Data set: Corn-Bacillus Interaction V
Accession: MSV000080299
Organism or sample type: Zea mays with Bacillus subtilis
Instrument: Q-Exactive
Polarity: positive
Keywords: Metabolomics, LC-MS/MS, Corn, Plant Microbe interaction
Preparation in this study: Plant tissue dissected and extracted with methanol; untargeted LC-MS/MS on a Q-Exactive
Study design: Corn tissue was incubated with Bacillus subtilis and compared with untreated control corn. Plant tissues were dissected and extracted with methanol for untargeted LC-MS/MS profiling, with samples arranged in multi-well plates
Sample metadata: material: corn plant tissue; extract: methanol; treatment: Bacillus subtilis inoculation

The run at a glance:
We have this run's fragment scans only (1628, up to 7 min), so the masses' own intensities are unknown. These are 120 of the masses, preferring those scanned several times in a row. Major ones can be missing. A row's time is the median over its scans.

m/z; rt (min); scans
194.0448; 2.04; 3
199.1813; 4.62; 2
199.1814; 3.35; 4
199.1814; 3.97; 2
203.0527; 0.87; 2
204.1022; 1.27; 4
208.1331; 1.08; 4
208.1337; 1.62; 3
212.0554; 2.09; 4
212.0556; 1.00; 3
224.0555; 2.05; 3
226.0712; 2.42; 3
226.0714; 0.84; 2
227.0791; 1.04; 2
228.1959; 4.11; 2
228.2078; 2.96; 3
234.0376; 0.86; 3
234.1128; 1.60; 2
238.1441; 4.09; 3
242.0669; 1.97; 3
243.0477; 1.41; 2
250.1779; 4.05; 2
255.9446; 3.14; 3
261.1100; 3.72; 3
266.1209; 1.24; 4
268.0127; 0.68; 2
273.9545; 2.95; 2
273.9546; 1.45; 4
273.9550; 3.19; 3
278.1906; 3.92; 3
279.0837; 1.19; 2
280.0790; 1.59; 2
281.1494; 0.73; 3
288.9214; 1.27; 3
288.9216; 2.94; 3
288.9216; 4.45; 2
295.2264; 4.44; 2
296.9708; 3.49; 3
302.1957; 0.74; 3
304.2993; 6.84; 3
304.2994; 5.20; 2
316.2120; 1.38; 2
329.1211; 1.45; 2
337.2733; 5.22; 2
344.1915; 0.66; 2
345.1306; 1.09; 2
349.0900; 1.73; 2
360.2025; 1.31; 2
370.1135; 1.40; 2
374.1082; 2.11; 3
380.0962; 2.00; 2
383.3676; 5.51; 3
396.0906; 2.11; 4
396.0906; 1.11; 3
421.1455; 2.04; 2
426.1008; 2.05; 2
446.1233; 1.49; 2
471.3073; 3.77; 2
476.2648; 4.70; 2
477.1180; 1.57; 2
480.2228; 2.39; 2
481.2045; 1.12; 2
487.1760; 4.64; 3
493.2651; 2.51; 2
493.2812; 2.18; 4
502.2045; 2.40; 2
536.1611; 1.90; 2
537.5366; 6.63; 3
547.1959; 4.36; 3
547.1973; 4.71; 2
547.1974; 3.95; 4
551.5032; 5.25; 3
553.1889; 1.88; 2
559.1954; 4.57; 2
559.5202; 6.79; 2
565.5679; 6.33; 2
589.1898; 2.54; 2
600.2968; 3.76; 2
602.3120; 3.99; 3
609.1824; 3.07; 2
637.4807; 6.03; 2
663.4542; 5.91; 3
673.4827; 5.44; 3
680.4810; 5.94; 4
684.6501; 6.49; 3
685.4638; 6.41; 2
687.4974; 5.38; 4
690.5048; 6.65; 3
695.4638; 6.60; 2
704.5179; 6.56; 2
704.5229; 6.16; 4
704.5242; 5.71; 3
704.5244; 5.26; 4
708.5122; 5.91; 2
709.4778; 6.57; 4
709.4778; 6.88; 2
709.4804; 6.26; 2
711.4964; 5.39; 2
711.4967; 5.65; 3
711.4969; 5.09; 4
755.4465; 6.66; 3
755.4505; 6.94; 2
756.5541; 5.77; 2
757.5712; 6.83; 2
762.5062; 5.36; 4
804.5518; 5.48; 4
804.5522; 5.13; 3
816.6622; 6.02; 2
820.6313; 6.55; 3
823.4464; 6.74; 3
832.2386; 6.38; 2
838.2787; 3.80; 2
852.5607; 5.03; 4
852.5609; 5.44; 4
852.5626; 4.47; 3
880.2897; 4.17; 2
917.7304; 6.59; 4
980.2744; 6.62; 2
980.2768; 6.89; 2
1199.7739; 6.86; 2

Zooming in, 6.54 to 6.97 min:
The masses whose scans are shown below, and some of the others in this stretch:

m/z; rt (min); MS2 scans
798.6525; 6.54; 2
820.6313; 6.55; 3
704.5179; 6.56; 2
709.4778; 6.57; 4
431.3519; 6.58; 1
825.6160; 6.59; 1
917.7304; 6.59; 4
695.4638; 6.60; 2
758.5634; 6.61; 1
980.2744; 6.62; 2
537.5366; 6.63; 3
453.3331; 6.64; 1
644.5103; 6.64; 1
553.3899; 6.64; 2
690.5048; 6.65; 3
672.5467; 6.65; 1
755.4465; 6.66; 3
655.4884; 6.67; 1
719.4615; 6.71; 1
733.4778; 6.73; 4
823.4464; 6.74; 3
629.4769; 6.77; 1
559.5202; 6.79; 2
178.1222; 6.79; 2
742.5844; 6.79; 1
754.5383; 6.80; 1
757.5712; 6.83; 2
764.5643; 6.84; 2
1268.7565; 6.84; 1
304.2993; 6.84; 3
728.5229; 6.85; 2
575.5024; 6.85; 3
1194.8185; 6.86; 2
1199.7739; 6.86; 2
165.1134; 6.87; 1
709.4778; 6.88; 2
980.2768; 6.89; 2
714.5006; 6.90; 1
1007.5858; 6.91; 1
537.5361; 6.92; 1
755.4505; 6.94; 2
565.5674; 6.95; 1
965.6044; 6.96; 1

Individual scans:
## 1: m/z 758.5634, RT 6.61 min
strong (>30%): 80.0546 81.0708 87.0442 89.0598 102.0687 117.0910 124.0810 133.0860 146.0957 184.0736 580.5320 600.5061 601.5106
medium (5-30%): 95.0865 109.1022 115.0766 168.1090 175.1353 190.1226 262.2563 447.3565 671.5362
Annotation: Fragments with one fitting formula: 146.0957 C10H12N+, 133.0860 C6H13O3+, 89.0598 C4H9O2+, 87.0442 C4H7O2+.

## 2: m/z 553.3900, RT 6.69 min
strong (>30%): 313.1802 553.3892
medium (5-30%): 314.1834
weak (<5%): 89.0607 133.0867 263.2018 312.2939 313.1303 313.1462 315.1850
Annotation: C30H58NaO5S+; most likely C30H58O5S as [M+Na]+. No structure assigned.
Ranked candidates for C30H58O5S [M+Na]+:
  Didodecyl 3,3'-sulphinylbispropionate, CCCCCCCCCCCCOC(=O)CC[S+]([O-])CCC(=O)OCCCCCCCCCCCC 37%
  something else 63%
Peaks:
  263.2018 C17H27O2+
  313.1462 C14H26NaO4S+
  313.1802 C15H30NaO3S+
  553.3892 C30H58NaO5S+ precursor

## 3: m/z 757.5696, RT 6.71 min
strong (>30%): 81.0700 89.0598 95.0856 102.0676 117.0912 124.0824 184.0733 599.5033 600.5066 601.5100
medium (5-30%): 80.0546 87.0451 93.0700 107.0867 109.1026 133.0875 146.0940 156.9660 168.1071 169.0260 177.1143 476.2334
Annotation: Fragments with one fitting formula: 117.0912 C6H13O2+, 95.0856 C7H11+, 93.0700 C7H9+, 89.0598 C4H9O2+, 81.0700 C6H9+.

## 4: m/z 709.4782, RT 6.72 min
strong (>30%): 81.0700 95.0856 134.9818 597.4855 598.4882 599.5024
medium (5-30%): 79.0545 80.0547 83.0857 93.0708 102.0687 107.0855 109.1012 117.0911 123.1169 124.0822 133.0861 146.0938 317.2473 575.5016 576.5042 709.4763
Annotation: C38H71NaO8P+; most likely C38H71O8P as [M+Na]+. No structure assigned.
Ranked candidates for C38H71O8P [M+Na]+:
  CCCCCC=CCC=CCCCCCCCC(=O)OC(COC(=O)CCCCCCCCCCCCCCC)COP(=O)(O)OC 21%
  CCCC=CCC=CCCCCCCCC(=O)OC(COC(=O)CCCCCCCCCCCCCCCCC)COP(=O)(O)OC 4%
  CCCCCC=CCC=CCCCCCCCCCC(=O)OC(COC(=O)CCCCCCCCCCCCC)COP(=O)(O)OC 3%
  CCCCCCC=CCC=CCCCCCCCC(=O)OC(COC(=O)CCCCCCCCCCCCCC)COP(=O)(O)OC 3%
  something else 69%
Peaks:
  79.0545 C6H7+
  81.0700 C6H9+
  83.0857 C6H11+
  93.0708 C7H9+
  95.0856 C7H11+
  107.0855 C8H11+
  109.1012 C8H13+
  117.0911 C6H13O2+
  123.1169 C9H15+
  134.9818 CH5NaO4P+
  317.2473 C21H33O2+
  599.5024 C37H68NaO4+
  709.4763 C38H71NaO8P+ precursor

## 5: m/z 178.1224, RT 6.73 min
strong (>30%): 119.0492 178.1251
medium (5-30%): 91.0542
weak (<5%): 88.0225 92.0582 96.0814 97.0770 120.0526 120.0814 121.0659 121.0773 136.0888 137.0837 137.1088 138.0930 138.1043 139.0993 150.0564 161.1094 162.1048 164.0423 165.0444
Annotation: Losses from the precursor: C3H9N to 119.0492. Ranked ion formulas (unconfirmed): C11H16NO+, score 0.64. The first would be C11H15NO as [M+H]+. Assuming C11H16NO+: fragment formulas: 119.0492 C8H7O+, 91.0542 C7H7+.

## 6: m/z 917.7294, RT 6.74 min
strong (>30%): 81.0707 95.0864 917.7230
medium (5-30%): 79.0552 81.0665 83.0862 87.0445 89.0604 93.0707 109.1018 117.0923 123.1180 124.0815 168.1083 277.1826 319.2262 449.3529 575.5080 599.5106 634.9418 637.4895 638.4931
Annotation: Fragments with one fitting formula: 109.1018 C8H13+, 95.0864 C7H11+, 93.0707 C7H9+, 89.0604 C4H9O2+, 87.0445 C4H7O2+, 83.0862 C6H11+, 81.0707 C6H9+.

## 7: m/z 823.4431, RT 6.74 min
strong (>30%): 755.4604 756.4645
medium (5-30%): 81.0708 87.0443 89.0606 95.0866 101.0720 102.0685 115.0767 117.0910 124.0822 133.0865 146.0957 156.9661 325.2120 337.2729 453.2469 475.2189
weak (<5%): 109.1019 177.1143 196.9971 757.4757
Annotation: Fragments with one fitting formula: 146.0957 C10H12N+, 133.0865 C6H13O3+, 89.0606 C4H9O2+, 87.0443 C4H7O2+, 81.0708 C6H9+.

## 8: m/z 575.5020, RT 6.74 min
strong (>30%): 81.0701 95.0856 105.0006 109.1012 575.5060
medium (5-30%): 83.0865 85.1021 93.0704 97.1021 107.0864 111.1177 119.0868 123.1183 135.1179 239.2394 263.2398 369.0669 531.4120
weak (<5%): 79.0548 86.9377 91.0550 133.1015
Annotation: Fragments with one fitting formula: 133.1015 C10H13+, 111.1177 C8H15+, 109.1012 C8H13+, 107.0864 C8H11+, 95.0856 C7H11+, 93.0704 C7H9+, 91.0550 C7H7+, 85.1021 C6H13+, 81.0701 C6H9+, 79.0548 C6H7+.

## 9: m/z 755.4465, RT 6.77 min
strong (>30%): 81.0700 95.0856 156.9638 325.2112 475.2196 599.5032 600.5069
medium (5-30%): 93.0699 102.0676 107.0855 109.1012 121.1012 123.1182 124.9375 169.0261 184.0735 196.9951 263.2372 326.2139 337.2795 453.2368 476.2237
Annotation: Fragments with one fitting formula: 121.1012 C9H13+, 109.1012 C8H13+, 107.0855 C8H11+, 95.0856 C7H11+, 93.0699 C7H9+, 81.0700 C6H9+.

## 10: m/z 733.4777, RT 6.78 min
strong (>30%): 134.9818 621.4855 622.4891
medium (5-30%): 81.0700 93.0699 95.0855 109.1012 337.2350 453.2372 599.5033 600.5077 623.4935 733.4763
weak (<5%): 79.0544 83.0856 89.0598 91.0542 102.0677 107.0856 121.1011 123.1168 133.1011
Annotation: [M+Na]+ of C40H71O8P; a weak lead is CCCCCC=CCC=CCCCCCCCC(=O)OCC(COP(=O)(O)OC)OC(=O)CCCCCCCC=CCC=CCCCCC or something close to it. This scan alone may not settle the call.
Peaks:
  81.0700 C6H9+
  93.0699 C7H9+
  95.0855 C7H11+
  109.1012 C8H13+
  121.1011 C9H13+
  134.9818 CH5NaO4P+
  337.2350 C18H34NaO4+
  453.2372 C22H39NaO6P+
  733.4763 C40H71NaO8P+ precursor

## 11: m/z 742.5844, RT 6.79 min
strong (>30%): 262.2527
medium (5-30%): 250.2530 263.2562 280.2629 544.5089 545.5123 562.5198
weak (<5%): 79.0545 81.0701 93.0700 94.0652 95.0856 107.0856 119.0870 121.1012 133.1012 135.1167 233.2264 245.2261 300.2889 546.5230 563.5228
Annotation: Lipid HexCer 36:2;O3 (C42H79NO9, [M+H]+); chains and positions are not fixed.
Peaks:
  81.0701 C6H9+
  94.0652 C6H8N+
  95.0856 C7H11+
  121.1012 C9H13+
  245.2261 C18H29+
  250.2530 C17H32N+
  262.2527 C18H32N+
  280.2629 C18H34NO+
  300.2889 C18H38NO2+
  544.5089 C36H66NO2+
  545.5123 C33H69O5+
  546.5230 C36H68NO2+
  562.5198 C36H68NO3+

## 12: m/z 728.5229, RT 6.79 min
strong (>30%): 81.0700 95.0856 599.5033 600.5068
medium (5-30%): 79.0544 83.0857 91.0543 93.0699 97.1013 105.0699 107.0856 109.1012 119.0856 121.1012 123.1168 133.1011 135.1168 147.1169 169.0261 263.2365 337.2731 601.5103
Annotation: Tentative composition C40H75NO8P+.
Peaks:
  79.0544 C6H7+
  81.0700 C6H9+
  83.0857 C6H11+
  91.0543 C7H7+
  93.0699 C7H9+
  95.0856 C7H11+
  97.1013 C7H13+
  105.0699 C8H9+
  107.0856 C8H11+
  109.1012 C8H13+
  119.0856 C9H11+
  121.1012 C9H13+
  123.1168 C9H15+
  133.1011 C10H13+
  135.1168 C10H15+
  147.1169 C11H15+
  169.0261 C4H10O5P+
  263.2365 C18H31O+
  337.2731 C21H37O3+
  599.5033 C39H67O4+

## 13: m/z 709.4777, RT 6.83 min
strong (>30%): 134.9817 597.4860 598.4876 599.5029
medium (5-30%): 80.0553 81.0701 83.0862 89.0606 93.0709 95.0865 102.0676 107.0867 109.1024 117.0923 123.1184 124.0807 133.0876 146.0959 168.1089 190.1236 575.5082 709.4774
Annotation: C38H71NaO8P+; most likely C38H71O8P as [M+Na]+. No structure assigned.
Ranked candidates for C38H71O8P [M+Na]+:
  CCCCCC=CCC=CCCCCCCCC(=O)OC(COC(=O)CCCCCCCCCCCCCCC)COP(=O)(O)OC 21%
  CCCC=CCC=CCCCCCCCC(=O)OC(COC(=O)CCCCCCCCCCCCCCCCC)COP(=O)(O)OC 4%
  CCCCCC=CCC=CCCCCCCCCCC(=O)OC(COC(=O)CCCCCCCCCCCCC)COP(=O)(O)OC 3%
  CCCCCCC=CCC=CCCCCCCCC(=O)OC(COC(=O)CCCCCCCCCCCCCC)COP(=O)(O)OC 3%
  something else 69%
Peaks:
  81.0701 C6H9+
  83.0862 C6H11+
  93.0709 C7H9+
  95.0865 C7H11+
  134.9817 CH5NaO4P+
  599.5029 C37H68NaO4+
  709.4774 C38H71NaO8P+ precursor

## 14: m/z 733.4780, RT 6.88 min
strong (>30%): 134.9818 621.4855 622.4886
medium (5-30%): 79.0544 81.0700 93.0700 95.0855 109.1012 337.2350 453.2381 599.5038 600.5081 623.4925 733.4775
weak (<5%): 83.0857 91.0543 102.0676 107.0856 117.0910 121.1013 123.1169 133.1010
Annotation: [M+Na]+ of C40H71O8P; a weak lead is CCCCCC=CCC=CCCCCCCCC(=O)OCC(COP(=O)(O)OC)OC(=O)CCCCCCCC=CCC=CCCCCC or something close to it. This scan alone may not settle the call.
Peaks:
  79.0544 C6H7+
  81.0700 C6H9+
  93.0700 C7H9+
  95.0855 C7H11+
  107.0856 C8H11+
  109.1012 C8H13+
  123.1169 C9H15+
  134.9818 CH5NaO4P+
  337.2350 C18H34NaO4+
  733.4775 C40H71NaO8P+ precursor

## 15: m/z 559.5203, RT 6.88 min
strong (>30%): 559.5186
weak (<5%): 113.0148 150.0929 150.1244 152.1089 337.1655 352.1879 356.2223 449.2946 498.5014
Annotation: Tentative composition C36H67N2O2+. This scan alone may not settle the call.

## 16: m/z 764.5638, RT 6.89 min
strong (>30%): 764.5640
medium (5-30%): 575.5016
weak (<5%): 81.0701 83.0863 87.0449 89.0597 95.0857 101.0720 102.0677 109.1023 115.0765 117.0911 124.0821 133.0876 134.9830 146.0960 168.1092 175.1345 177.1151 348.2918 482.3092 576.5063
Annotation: Appears at about the same time as scan 11, and together they fit one molecule, C42H79NO9, as [M+H]+ there and [M+Na]+ here. Likely the lipid HexCer 36:2;O3 (C42H79NO9, [M+Na]+). This scan alone may not settle the call.
Peaks:
  81.0701 C6H9+
  83.0863 C6H11+
  87.0449 C4H7O2+
  95.0857 C7H11+
  117.0911 C6H13O2+
  146.0960 C10H12N+
  177.1151 C11H15NO+•
  348.2918 C22H38NO2+
  764.5640 C42H79NNaO9+ precursor

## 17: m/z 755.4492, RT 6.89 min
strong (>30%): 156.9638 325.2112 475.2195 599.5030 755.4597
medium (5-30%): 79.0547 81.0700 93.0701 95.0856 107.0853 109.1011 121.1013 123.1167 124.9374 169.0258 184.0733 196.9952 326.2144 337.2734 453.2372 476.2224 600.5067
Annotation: Fragments with one fitting formula: 123.1167 C9H15+, 121.1013 C9H13+, 109.1011 C8H13+, 107.0853 C8H11+, 95.0856 C7H11+, 93.0701 C7H9+, 81.0700 C6H9+, 79.0547 C6H7+.

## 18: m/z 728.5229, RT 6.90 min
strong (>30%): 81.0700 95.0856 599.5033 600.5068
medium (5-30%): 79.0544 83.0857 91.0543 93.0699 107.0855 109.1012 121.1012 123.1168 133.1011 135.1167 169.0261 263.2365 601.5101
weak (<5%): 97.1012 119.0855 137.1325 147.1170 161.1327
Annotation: [M+NH4]+ of C40H71O8P; probably CCCCCC=CCC=CCCCCCCCC(=O)OCC(COP(=O)(O)OC)OC(=O)CCCCCCCC=CCC=CCCCCC or a near isomer.
Peaks:
  79.0544 C6H7+
  81.0700 C6H9+
  83.0857 C6H11+
  91.0543 C7H7+
  93.0699 C7H9+
  95.0856 C7H11+
  97.1012 C7H13+
  107.0855 C8H11+
  109.1012 C8H13+
  119.0855 C9H11+
  121.1012 C9H13+
  123.1168 C9H15+
  133.1011 C10H13+
  135.1167 C10H15+
  137.1325 C10H17+
  147.1170 C11H15+
  161.1327 C12H17+
  169.0261 C4H10O5P+
  263.2365 C18H31O+
  599.5033 C39H67O4+

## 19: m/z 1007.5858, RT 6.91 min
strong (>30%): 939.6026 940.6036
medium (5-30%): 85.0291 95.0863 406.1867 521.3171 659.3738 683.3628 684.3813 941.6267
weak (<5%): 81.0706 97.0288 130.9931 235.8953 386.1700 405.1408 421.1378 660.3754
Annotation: Fragments with one fitting formula: 95.0863 C7H11+, 85.0291 C4H5O2+.

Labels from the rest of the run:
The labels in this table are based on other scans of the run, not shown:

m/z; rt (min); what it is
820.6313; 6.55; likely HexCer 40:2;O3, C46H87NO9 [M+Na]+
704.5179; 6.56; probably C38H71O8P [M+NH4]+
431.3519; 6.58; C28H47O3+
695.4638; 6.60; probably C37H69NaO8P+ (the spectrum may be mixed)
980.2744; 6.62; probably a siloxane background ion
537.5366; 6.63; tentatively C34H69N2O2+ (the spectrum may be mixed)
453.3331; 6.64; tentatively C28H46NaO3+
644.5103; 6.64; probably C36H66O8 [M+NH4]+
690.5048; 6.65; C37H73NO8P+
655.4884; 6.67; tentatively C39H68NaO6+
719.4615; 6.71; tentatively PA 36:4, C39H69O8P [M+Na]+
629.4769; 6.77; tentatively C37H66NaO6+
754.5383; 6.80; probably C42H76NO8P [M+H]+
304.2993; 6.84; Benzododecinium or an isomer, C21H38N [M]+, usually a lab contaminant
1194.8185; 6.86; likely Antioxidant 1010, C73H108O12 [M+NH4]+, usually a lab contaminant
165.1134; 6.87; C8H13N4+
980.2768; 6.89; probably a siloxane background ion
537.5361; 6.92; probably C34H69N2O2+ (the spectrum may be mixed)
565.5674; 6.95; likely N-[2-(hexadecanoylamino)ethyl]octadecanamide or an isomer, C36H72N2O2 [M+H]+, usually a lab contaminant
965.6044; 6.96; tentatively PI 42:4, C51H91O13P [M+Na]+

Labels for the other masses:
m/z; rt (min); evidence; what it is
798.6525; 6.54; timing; probably [M+H]+ of the molecule that gives 820.6313 (likely HexCer 40:2;O3)
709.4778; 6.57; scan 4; probably C38H71O8P [M+Na]+
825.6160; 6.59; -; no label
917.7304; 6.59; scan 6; no label
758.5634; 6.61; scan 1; no label
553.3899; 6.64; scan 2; probably C30H58O5S [M+Na]+
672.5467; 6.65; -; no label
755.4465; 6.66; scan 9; no label
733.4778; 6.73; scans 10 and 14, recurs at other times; tentatively CCCCCC=CCC=CCCCCCCCC(=O)OCC(COP(=O)(O)OC)OC(=O)CCCCCCCC=CCC=CCCCCC or an isomer, C40H71O8P [M+Na]+ (perhaps background, or a peak's tail)
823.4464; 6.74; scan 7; no label
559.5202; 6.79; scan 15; tentatively C36H67N2O2+
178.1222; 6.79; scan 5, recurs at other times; no label (perhaps background, or a peak's tail)
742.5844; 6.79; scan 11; HexCer 36:2;O3, C42H79NO9 [M+H]+
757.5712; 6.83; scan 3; no label
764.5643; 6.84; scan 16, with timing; probably [M+Na]+ of the molecule that gives 742.5844 (HexCer 36:2;O3)
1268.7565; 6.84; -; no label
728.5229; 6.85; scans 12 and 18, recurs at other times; likely CCCCCC=CCC=CCCCCCCCC(=O)OCC(COP(=O)(O)OC)OC(=O)CCCCCCCC=CCC=CCCCCC or an isomer, C40H71O8P [M+NH4]+ (perhaps background, or a peak's tail)
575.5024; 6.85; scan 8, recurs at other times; no label (perhaps background, or a peak's tail)
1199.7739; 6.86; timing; probably [M+Na]+ of the molecule that gives 1194.8185 (likely Antioxidant 1010), usually a lab contaminant
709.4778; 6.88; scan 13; probably C38H71O8P [M+Na]+
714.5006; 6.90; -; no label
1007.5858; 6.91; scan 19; no label
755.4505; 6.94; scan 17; no label

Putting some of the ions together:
- At 6.55 min, 2 masses probably come from one molecule, likely HexCer 40:2;O3 (C46H87NO9): 820.6313 [M+Na]+ and 798.6525 [M+H]+.
- At 6.79 min, 2 masses probably come from one molecule, HexCer 36:2;O3 (C42H79NO9): 742.5844 [M+H]+ and 764.5643 [M+Na]+.
- At 6.86 min, 2 masses probably come from one molecule, likely Antioxidant 1010 (C73H108O12), usually a lab contaminant: 1194.8185 [M+NH4]+ and 1199.7739 [M+Na]+.